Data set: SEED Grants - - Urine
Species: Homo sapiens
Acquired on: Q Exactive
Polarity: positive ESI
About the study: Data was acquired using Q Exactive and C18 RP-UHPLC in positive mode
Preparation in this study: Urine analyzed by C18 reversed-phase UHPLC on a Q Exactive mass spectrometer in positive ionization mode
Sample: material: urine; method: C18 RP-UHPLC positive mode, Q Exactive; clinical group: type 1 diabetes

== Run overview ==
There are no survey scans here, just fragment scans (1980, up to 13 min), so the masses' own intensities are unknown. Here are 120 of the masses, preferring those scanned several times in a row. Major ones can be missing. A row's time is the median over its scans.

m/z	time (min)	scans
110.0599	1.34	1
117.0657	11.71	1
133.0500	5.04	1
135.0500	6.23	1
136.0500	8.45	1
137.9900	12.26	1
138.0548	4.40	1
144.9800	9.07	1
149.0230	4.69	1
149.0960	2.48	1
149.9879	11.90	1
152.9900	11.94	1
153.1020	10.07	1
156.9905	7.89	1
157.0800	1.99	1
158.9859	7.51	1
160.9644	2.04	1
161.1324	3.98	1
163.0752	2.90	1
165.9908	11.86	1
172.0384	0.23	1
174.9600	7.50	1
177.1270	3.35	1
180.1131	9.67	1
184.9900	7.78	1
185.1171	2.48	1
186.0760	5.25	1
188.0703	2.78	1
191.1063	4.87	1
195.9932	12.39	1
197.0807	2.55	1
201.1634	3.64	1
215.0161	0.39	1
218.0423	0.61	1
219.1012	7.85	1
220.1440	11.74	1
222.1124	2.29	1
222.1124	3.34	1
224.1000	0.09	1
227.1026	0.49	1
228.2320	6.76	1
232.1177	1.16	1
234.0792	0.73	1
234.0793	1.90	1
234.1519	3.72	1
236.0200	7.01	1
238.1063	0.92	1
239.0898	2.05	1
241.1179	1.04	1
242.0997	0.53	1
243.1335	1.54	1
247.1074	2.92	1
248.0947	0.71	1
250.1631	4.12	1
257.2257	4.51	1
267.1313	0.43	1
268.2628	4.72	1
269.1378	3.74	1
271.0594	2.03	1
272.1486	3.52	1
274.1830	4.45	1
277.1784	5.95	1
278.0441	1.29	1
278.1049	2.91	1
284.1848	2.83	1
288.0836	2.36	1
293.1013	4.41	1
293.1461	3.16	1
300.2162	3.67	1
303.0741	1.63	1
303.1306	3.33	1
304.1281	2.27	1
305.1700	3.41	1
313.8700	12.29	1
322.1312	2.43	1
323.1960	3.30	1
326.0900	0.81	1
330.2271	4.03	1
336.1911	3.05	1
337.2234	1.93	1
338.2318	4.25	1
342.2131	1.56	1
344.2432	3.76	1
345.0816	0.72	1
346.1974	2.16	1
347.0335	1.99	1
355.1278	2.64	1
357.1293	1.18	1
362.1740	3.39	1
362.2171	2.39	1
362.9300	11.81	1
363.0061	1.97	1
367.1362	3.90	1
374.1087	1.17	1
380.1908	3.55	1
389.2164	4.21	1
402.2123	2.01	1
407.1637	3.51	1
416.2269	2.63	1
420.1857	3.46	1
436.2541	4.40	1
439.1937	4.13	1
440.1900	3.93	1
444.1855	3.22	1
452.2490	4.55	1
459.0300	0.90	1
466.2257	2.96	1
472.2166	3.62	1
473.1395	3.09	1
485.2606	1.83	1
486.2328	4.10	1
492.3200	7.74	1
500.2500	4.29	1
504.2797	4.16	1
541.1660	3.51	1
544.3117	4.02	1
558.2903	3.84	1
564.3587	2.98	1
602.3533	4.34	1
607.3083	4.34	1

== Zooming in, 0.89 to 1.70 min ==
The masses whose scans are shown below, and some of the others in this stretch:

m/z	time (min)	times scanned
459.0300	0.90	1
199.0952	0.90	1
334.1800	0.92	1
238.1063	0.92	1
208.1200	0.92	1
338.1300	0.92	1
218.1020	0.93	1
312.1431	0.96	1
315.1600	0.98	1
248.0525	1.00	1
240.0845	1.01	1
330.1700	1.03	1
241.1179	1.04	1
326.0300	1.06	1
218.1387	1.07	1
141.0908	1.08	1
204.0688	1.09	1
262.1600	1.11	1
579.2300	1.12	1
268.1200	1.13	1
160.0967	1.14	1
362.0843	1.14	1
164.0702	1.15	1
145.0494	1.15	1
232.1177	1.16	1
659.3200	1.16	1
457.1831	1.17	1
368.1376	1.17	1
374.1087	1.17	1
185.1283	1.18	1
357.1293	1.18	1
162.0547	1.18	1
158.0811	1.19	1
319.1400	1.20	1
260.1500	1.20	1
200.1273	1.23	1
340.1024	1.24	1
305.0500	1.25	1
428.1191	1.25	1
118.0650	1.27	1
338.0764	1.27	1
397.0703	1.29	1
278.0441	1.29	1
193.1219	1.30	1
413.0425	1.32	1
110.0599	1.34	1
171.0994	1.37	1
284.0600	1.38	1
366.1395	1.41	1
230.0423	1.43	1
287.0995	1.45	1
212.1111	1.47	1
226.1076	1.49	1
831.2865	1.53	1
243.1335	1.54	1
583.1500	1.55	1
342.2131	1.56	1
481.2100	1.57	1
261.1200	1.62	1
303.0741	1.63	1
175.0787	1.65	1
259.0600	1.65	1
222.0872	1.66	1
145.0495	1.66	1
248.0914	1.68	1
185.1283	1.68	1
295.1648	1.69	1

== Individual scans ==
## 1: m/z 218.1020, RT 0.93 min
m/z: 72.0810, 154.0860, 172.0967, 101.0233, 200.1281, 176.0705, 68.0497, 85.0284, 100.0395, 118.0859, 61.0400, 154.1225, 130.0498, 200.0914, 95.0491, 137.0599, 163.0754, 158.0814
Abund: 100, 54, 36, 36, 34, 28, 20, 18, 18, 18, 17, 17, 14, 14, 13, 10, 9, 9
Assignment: [M+H]+ of C9H15NO5; best candidate, uncertain: 2-(3-carboxypropanoylamino)-3-methylbutanoic acid, CC(C)C(NC(=O)CCC(=O)O)C(=O)O.
Peak assignments:
- 200.0914: C9H14NO4+ loss of H2O
- 172.0967: C8H14NO3+ loss of CH2O2
- 158.0814: C7H12NO3+ loss of C2H4O2
- 154.0860: C8H12NO2+ loss of CH2O2 + H2O
- 137.0599: C8H9O2+
- 130.0498: C5H8NO3+ loss of C4H8O2
- 118.0859: C5H12NO2+
- 101.0233: C4H5O3+
- 100.0395: C4H6NO2+
- 95.0491: C6H7O+
- 85.0284: C4H5O2+
- 72.0810: C4H10N+
- 68.0497: C4H6N+
Possible structures for C9H15NO5 [M+H]+ (probability):
- 2-(3-carboxypropanoylamino)-3-methylbutanoic acid, CC(C)C(NC(=O)CCC(=O)O)C(=O)O 67%
- N-(3-carboxypropanoyl)-norvaline, CCCC(NC(=O)CCC(=O)O)C(=O)O 4%
- none of these 29%

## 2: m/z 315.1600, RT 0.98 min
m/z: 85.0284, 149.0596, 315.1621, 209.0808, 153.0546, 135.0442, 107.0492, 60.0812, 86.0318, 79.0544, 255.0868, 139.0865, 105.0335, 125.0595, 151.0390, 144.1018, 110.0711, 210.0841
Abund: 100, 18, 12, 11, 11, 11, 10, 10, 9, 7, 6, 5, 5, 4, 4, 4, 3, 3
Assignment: Small ions: 153.0546 C8H9O3+, 139.0865 C7H11N2O+, 107.0492 C7H7O+, 85.0284 C4H5O2+, 79.0544 C6H7+, 60.0812 C3H10N+. Commonly read as 85.0284 (the acylcarnitine marker), though other structures fit.

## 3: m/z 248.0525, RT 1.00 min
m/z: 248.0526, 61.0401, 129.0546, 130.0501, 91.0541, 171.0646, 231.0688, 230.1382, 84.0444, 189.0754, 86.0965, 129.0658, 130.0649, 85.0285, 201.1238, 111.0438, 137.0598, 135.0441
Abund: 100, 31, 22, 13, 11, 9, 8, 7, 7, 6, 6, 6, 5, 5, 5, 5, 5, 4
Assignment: Best ion formula, uncertain: C10H11NNaO5+. This ion alone may not settle the call.
Peak assignments:
- 248.0526: C10H11NNaO5+ (precursor)
- 171.0646: C8H11O4+ loss of C2NNaO
- 137.0598: C8H9O2+
- 135.0441: C8H7O2+
- 130.0649: C9H8N+
- 130.0501: C5H8NO3+
- 129.0546: C6H9O3+
- 111.0438: C6H7O2+
- 91.0541: C7H7+
- 85.0285: C4H5O2+
- 84.0444: C4H6NO+

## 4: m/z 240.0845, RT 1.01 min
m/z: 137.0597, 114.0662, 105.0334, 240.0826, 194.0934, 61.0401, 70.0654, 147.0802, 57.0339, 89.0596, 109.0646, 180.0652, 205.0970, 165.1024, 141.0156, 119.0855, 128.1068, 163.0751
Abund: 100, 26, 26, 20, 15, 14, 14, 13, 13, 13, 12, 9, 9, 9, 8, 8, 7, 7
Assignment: Elutes with scan 1, and together they fit one molecule, C9H15NO5, as [M+H]+ there and [M+Na]+ here. That would make the ion C9H15NNaO5+.
Peak assignments:
- 240.0826: C9H15NNaO5+ (precursor)
- 180.0652: C9H10NO3+
- 141.0156: C4H6NaO4+ loss of C5H9NO
- 137.0597: C8H9O2+
- 128.1068: C7H14NO+
- 119.0855: C9H11+
- 109.0646: C7H9O+
- 105.0334: C7H5O+
- 89.0596: C4H9O2+
- 70.0654: C4H8N+
- 57.0339: C3H5O+

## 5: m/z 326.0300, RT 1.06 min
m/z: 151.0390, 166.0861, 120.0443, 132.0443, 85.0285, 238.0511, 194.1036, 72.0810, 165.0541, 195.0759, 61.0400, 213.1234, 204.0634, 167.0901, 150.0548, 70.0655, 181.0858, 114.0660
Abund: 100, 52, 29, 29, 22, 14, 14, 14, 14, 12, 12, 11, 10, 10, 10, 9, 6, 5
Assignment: Candidate ion formulas, none certain: C11H13NNaO7S+, score 0.28. Small ions: 114.0660 C4H8N3O+, 85.0285 C4H5O2+, 72.0810 C4H10N+, 70.0655 C4H8N+.

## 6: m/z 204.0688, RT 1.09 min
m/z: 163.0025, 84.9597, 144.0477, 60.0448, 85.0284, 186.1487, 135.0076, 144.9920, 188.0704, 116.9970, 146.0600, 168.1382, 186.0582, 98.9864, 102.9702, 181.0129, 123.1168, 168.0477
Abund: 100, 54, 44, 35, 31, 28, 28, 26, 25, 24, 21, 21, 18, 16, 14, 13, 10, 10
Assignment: Best ion formula, uncertain: C8H14NO3S+. The call may need more than this one scan. Some main peaks are unassigned, so the spectrum may be mixed.

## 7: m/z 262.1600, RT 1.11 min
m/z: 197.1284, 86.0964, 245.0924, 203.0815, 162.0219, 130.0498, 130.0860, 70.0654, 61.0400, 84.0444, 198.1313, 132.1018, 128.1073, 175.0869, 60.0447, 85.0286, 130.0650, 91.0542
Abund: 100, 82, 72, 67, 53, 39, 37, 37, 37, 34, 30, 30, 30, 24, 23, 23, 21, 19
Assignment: Small ions: 132.1018 C6H14NO2+, 130.0860 C6H12NO2+, 130.0650 C9H8N+, 128.1073 C7H14NO+, 91.0542 C7H7+, 86.0964 C5H12N+, 85.0286 C4H5O2+, 84.0444 C4H6NO+, 70.0654 C4H8N+, 60.0447 C2H6NO+. Commonly read as 130.0650 (indole methylene), 91.0542 (benzyl or tropylium), 86.0964 (leucine or isoleucine immonium), though other structures fit.

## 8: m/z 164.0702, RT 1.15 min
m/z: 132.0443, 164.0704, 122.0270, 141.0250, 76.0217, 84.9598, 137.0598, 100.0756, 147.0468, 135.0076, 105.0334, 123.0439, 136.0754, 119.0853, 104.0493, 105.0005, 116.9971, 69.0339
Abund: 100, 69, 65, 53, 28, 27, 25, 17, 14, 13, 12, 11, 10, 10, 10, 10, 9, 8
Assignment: Best ion formula, uncertain: C9H10NO2+.

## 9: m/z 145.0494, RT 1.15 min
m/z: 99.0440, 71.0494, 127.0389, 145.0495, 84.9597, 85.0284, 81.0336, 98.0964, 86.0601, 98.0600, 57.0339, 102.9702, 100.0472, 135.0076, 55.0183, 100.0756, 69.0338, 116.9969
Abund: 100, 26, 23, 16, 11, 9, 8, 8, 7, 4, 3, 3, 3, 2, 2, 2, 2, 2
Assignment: Composition C6H9O4+; not identified further.
Peak assignments:
- 145.0495: C6H9O4+ (precursor)
- 127.0389: C6H7O3+ loss of H2O
- 99.0440: C5H7O2+ loss of CH2O2
- 85.0284: C4H5O2+ loss of C2H4O2
- 81.0336: C5H5O+ loss of CH2O2 + H2O
- 71.0494: C4H7O+ loss of C2H2O3

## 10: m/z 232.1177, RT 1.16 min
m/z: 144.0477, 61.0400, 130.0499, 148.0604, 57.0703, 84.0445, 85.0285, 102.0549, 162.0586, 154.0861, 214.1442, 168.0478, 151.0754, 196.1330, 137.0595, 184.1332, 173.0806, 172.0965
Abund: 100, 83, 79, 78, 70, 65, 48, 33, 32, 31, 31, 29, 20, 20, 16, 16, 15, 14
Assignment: Likely formula C10H17NO5 ([M+H]+, ion C10H18NO5+). Likely class: Carboxylic acids and derivatives.
Peak assignments:
- 173.0806: C8H13O4+ loss of C2H5NO
- 172.0965: C8H14NO3+ loss of C2H4O2
- 154.0861: C8H12NO2+ loss of C2H6O3
- 151.0754: C9H11O2+
- 148.0604: C5H10NO4+ loss of C5H8O
- 137.0595: C8H9O2+
- 130.0499: C5H8NO3+
- 102.0549: C4H8NO2+
- 85.0285: C4H5O2+
- 84.0445: C4H6NO+
- 57.0703: C4H9+
Possible structures for C10H17NO5 [M+H]+ (probability):
- CC(C)CC(=O)NC(CCC(=O)O)C(=O)O 18%
- 2-(2-methylbutanoylamino)pentanedioic acid, CCC(C)C(=O)NC(CCC(=O)O)C(=O)O 10%
- none of these 72%

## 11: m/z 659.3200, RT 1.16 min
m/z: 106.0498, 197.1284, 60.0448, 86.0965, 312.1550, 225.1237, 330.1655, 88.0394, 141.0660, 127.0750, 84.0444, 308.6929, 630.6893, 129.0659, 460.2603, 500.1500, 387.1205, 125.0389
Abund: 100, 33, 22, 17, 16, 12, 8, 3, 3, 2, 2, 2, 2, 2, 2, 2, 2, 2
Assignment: Best ion formula, uncertain: C28H47N6O12+.
Peak assignments:
- 330.1655: C14H24N3O6+
- 312.1550: C14H22N3O5+
- 225.1237: C11H17N2O3+
- 197.1284: C10H17N2O2+
- 106.0498: C3H8NO3+
- 86.0965: C5H12N+
- 60.0448: C2H6NO+
Possible structures for C14H23N3O6 [2M+H]+ (probability):
- CC(C)CC(NC(=O)C1CCC(=O)N1)C(=O)NC(CO)C(=O)O (in silico) 20%
- none of these 80%

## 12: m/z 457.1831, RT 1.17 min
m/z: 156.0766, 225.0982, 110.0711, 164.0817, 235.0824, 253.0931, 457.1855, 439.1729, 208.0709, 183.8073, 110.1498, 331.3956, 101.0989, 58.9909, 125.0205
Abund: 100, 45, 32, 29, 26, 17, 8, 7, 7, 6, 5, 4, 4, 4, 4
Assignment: [M+H]+ of C21H24N6O6; a weak lead is NC(CC(=O)O)C(=O)NC(Cc1cnc[nH]1)C(=O)NC(Cc1c[nH]c2ccccc12)C(=O)O or something close to it.
Peak assignments:
- 457.1855: C21H25N6O6+ (precursor)
- 439.1729: C21H23N6O5+ loss of H2O
- 253.0931: C10H13N4O4+
- 235.0824: C10H11N4O3+
- 225.0982: C9H13N4O3+
- 208.0709: C9H10N3O3+
- 164.0817: C8H10N3O+
- 156.0766: C6H10N3O2+
- 110.0711: C5H8N3+
Possible structures for C21H24N6O6 [M+H]+ (probability):
- NC(CC(=O)O)C(=O)NC(Cc1cnc[nH]1)C(=O)NC(Cc1c[nH]c2ccccc12)C(=O)O 36%
- NC(Cc1c[nH]c2ccccc12)C(=O)NC(CC(=O)O)C(=O)NC(Cc1cnc[nH]1)C(=O)O 3%
- none of these 61%

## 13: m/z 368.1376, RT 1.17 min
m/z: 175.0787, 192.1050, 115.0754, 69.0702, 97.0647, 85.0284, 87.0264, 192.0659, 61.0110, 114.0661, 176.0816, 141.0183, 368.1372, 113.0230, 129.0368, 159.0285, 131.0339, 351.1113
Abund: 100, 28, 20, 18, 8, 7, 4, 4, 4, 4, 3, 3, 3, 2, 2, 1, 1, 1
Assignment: Candidate ion formulas, none certain: C14H26NO8S+, score 0.21. Precursor loses C6H8O6 to 192.1050. Small ions: 115.0754 C6H11O2+, 97.0647 C6H9O+, 85.0284 C4H5O2+, 69.0702 C5H9+.

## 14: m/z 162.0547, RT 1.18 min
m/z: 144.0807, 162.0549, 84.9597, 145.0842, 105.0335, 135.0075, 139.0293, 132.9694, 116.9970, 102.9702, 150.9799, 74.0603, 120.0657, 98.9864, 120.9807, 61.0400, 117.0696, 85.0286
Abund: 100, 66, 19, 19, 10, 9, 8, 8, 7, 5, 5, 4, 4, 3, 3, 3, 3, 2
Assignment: Composition C9H8NO2+; not identified further. A better scan would help confirm this. Some main peaks are unassigned, so the spectrum may be mixed.

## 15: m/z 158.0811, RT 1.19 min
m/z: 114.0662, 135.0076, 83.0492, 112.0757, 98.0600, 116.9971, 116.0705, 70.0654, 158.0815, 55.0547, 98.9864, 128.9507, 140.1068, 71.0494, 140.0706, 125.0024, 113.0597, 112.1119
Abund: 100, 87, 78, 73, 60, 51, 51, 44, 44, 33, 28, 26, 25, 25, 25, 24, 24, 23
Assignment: Likely formula C7H11NO3 ([M+H]+, ion C7H12NO3+).

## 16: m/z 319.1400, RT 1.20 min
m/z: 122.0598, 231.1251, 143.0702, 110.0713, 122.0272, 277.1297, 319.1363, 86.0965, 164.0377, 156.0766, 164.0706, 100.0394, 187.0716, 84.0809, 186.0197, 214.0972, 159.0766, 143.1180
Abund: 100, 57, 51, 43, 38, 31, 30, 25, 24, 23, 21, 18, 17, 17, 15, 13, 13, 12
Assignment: Likely formula C15H18N4O4 ([M+H]+, ion C15H19N4O4+). A better scan would help confirm this.
Peak assignments:
- 319.1363: C15H19N4O4+ (precursor)
- 277.1297: C13H17N4O3+ loss of C2H2O
- 231.1251: C14H17NO2+•
- 214.0972: C12H12N3O+
- 187.0716: C7H11N2O4+
- 164.0706: C9H10NO2+
- 159.0766: C6H11N2O3+
- 156.0766: C6H10N3O2+
- 143.1180: C7H15N2O+
- 143.0702: C7H11O3+
- 122.0598: C7H8NO+
- 110.0713: C5H8N3+
- 100.0394: C4H6NO2+
- 86.0965: C5H12N+
- 84.0809: C5H10N+
Possible structures for C15H18N4O4 [M+H]+ (probability):
- CC(=O)c1cccn1CCC(=O)NC(Cc1cnc[nH]1)C(=O)O (in silico) 14%
- none of these 86%

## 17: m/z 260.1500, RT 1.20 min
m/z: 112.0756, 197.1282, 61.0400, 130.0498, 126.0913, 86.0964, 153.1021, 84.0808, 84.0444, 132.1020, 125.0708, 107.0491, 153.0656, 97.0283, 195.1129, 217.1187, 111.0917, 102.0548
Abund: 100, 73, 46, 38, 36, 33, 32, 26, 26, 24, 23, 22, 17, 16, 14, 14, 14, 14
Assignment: Best ion formula, uncertain: C12H22NO5+. A better scan would help confirm this.
Peak assignments:
- 132.1020: C6H14NO2+
- 130.0498: C5H8NO3+
- 126.0913: C7H12NO+
- 112.0756: C6H10NO+
- 107.0491: C7H7O+
- 102.0548: C4H8NO2+
- 97.0283: C5H5O2+
- 86.0964: C5H12N+
- 84.0808: C5H10N+
- 84.0444: C4H6NO+

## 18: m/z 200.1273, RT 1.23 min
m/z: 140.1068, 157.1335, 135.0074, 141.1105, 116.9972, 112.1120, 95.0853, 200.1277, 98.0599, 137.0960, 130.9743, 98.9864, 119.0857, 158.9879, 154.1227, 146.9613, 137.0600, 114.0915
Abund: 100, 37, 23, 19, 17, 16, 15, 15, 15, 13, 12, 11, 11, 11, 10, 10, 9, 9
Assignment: Best ion formula, uncertain: C10H18NO3+.
Peak assignments:
- 200.1277: C10H18NO3+ (precursor)
- 154.1227: C9H16NO+ loss of CH2O2
- 140.1068: C8H14NO+ loss of C2H4O2
- 137.0960: C9H13O+ loss of CH5NO2
- 137.0600: C8H9O2+
- 119.0857: C9H11+
- 114.0915: C6H12NO+ loss of C4H6O2
- 112.1120: C7H14N+ loss of C3H4O3
- 98.0599: C5H8NO+
- 95.0853: C7H11+

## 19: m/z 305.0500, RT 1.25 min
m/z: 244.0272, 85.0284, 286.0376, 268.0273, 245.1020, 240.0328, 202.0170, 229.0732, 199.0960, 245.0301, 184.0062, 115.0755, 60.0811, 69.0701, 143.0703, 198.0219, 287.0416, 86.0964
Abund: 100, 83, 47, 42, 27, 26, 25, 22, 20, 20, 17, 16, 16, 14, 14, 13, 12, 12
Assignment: Small ions: 143.0703 C7H11O3+, 115.0755 C6H11O2+, 86.0964 C5H12N+, 85.0284 C4H5O2+, 69.0701 C5H9+, 60.0811 C3H10N+. Commonly read as 85.0284 (the acylcarnitine marker), though other structures fit.

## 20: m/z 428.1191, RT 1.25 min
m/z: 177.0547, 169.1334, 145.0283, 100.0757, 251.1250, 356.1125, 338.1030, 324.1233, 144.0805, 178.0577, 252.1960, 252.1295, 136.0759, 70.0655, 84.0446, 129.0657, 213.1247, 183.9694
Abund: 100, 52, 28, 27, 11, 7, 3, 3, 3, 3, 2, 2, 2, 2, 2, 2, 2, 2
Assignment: Likely formula C18H21NO11 ([M+H]+, ion C18H22NO11+).
Peak assignments:
- 177.0547: C10H9O3+
- 145.0283: C9H5O2+
- 100.0757: C5H10NO+

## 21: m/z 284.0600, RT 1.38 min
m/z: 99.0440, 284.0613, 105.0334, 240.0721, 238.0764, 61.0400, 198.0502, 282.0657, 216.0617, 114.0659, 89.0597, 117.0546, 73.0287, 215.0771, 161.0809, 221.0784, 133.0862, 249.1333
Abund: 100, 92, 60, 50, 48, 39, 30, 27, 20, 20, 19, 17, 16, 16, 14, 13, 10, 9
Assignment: Small ions: 117.0546 C5H9O3+, 99.0440 C5H7O2+, 89.0597 C4H9O2+, 73.0287 C3H5O2+. Commonly read as 89.0597 (polyethylene glycol unit), though other structures fit.

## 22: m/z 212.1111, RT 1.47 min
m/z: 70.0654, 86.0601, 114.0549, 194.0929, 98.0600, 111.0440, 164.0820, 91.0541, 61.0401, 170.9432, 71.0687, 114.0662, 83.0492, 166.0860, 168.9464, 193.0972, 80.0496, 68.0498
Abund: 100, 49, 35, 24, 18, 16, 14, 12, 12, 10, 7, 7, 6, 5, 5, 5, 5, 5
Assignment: Best ion formula, uncertain: C10H15N2O3+. Likely class: Carboxylic acids and derivatives. The selected precursor is its M+1 isotope peak.

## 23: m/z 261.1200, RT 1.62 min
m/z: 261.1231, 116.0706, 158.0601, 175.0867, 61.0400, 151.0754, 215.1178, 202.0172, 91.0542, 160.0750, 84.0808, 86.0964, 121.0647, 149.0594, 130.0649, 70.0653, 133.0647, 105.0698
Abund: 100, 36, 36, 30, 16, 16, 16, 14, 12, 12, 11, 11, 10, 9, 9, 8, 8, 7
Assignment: Small ions: 121.0647 C8H9O+, 116.0706 C5H10NO2+, 105.0698 C8H9+, 91.0542 C7H7+, 86.0964 C5H12N+, 84.0808 C5H10N+, 70.0653 C4H8N+. Commonly read as 91.0542 (benzyl or tropylium), 86.0964 (leucine or isoleucine immonium), 84.0808 (lysine or pipecolate immonium), though other structures fit.

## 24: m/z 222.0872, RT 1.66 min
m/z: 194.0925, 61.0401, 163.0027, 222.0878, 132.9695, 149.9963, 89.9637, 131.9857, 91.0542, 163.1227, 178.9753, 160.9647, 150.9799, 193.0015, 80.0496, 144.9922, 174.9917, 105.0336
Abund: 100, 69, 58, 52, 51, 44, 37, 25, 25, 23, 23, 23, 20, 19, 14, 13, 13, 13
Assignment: Best ion formula, uncertain: C10H12N3O3+. This ion alone may not settle the call.

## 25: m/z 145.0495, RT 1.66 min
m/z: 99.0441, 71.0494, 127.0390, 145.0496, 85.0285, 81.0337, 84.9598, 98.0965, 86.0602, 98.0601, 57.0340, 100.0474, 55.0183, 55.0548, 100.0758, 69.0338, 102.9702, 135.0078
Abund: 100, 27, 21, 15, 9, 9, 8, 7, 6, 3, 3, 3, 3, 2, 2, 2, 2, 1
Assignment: Composition C6H9O4+; not identified further.
Peak assignments:
- 145.0496: C6H9O4+ (precursor)
- 127.0390: C6H7O3+ loss of H2O
- 99.0441: C5H7O2+ loss of CH2O2
- 85.0285: C4H5O2+ loss of C2H4O2
- 81.0337: C5H5O+ loss of CH2O2 + H2O
- 71.0494: C4H7O+ loss of C2H2O3

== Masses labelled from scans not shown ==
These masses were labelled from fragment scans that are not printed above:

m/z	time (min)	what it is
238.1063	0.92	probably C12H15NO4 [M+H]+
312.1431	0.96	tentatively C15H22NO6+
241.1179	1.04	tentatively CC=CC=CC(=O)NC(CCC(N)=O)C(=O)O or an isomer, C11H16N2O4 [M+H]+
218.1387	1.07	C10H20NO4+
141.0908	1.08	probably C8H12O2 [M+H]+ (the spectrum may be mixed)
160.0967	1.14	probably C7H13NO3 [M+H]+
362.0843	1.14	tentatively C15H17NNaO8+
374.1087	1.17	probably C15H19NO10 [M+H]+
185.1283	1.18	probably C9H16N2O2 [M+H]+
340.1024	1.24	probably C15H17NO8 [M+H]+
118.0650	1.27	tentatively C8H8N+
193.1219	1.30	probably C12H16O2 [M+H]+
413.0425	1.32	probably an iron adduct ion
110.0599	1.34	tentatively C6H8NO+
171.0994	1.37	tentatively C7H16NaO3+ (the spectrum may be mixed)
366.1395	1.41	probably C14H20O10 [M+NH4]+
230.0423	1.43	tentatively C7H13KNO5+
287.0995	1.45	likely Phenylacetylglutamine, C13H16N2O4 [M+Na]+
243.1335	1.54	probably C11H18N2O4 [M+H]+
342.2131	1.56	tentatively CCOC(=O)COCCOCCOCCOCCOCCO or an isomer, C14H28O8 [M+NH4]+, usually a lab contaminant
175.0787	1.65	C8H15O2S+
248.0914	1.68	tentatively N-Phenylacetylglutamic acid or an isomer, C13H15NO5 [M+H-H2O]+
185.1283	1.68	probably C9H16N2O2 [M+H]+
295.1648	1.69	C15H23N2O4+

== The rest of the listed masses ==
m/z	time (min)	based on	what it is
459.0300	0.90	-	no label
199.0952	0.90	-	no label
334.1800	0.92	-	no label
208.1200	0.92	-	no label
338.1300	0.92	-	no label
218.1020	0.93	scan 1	tentatively 2-(3-carboxypropanoylamino)-3-methylbutanoic acid, C9H15NO5 [M+H]+
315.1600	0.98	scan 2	no label
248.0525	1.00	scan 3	tentatively C10H11NNaO5+
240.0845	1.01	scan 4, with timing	probably [M+Na]+ of the molecule that gives 218.1020 (C9H15NO5)
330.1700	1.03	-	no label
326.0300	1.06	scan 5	no label
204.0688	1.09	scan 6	tentatively C8H14NO3S+ (the spectrum may be mixed)
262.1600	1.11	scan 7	no label
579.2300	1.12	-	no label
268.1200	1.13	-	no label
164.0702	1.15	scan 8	tentatively C9H10NO2+
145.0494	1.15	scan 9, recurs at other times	C6H9O4+ (perhaps background, or a peak's tail)
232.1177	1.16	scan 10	probably C10H17NO5 [M+H]+
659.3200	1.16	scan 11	tentatively C28H47N6O12+
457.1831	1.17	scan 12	tentatively NC(CC(=O)O)C(=O)NC(Cc1cnc[nH]1)C(=O)NC(Cc1c[nH]c2ccccc12)C(=O)O or an isomer, C21H24N6O6 [M+H]+
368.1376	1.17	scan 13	no label
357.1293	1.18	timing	probably [M+NH4]+ of the molecule that gives 340.1024 (C15H17NO8)
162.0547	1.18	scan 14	probably C9H8NO2+ (the spectrum may be mixed)
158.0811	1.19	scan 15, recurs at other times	probably C7H11NO3 [M+H]+ (perhaps background, or a peak's tail)
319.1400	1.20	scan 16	probably C15H18N4O4 [M+H]+
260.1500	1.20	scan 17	tentatively C12H22NO5+
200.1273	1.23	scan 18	tentatively C10H18NO3+
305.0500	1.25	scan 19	no label
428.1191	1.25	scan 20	probably C18H21NO11 [M+H]+
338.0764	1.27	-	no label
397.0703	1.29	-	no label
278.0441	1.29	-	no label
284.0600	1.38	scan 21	no label
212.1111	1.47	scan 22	perhaps an isotope peak of C10H15N2O3+
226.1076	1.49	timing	probably [M+H-NH3]+ of the molecule that gives 243.1335 (C11H18N2O4)
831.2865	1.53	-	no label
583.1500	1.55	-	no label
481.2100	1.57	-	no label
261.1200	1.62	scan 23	no label
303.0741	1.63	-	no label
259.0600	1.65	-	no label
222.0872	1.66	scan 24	tentatively C10H12N3O3+
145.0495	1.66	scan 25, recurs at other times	C6H9O4+ (perhaps background, or a peak's tail)

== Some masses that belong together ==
- At 0.93 min, 2 masses probably come from one molecule, tentatively 2-(3-carboxypropanoylamino)-3-methylbutanoic acid (C9H15NO5): 218.1020 [M+H]+ and 240.0845 [M+Na]+.
- At 1.24 min, 2 masses probably come from one molecule, C15H17NO8: 340.1024 [M+H]+ and 357.1293 [M+NH4]+.
- At 1.54 min, 2 masses probably come from one molecule, C11H18N2O4: 243.1335 [M+H]+ and 226.1076 [M+H-NH3]+.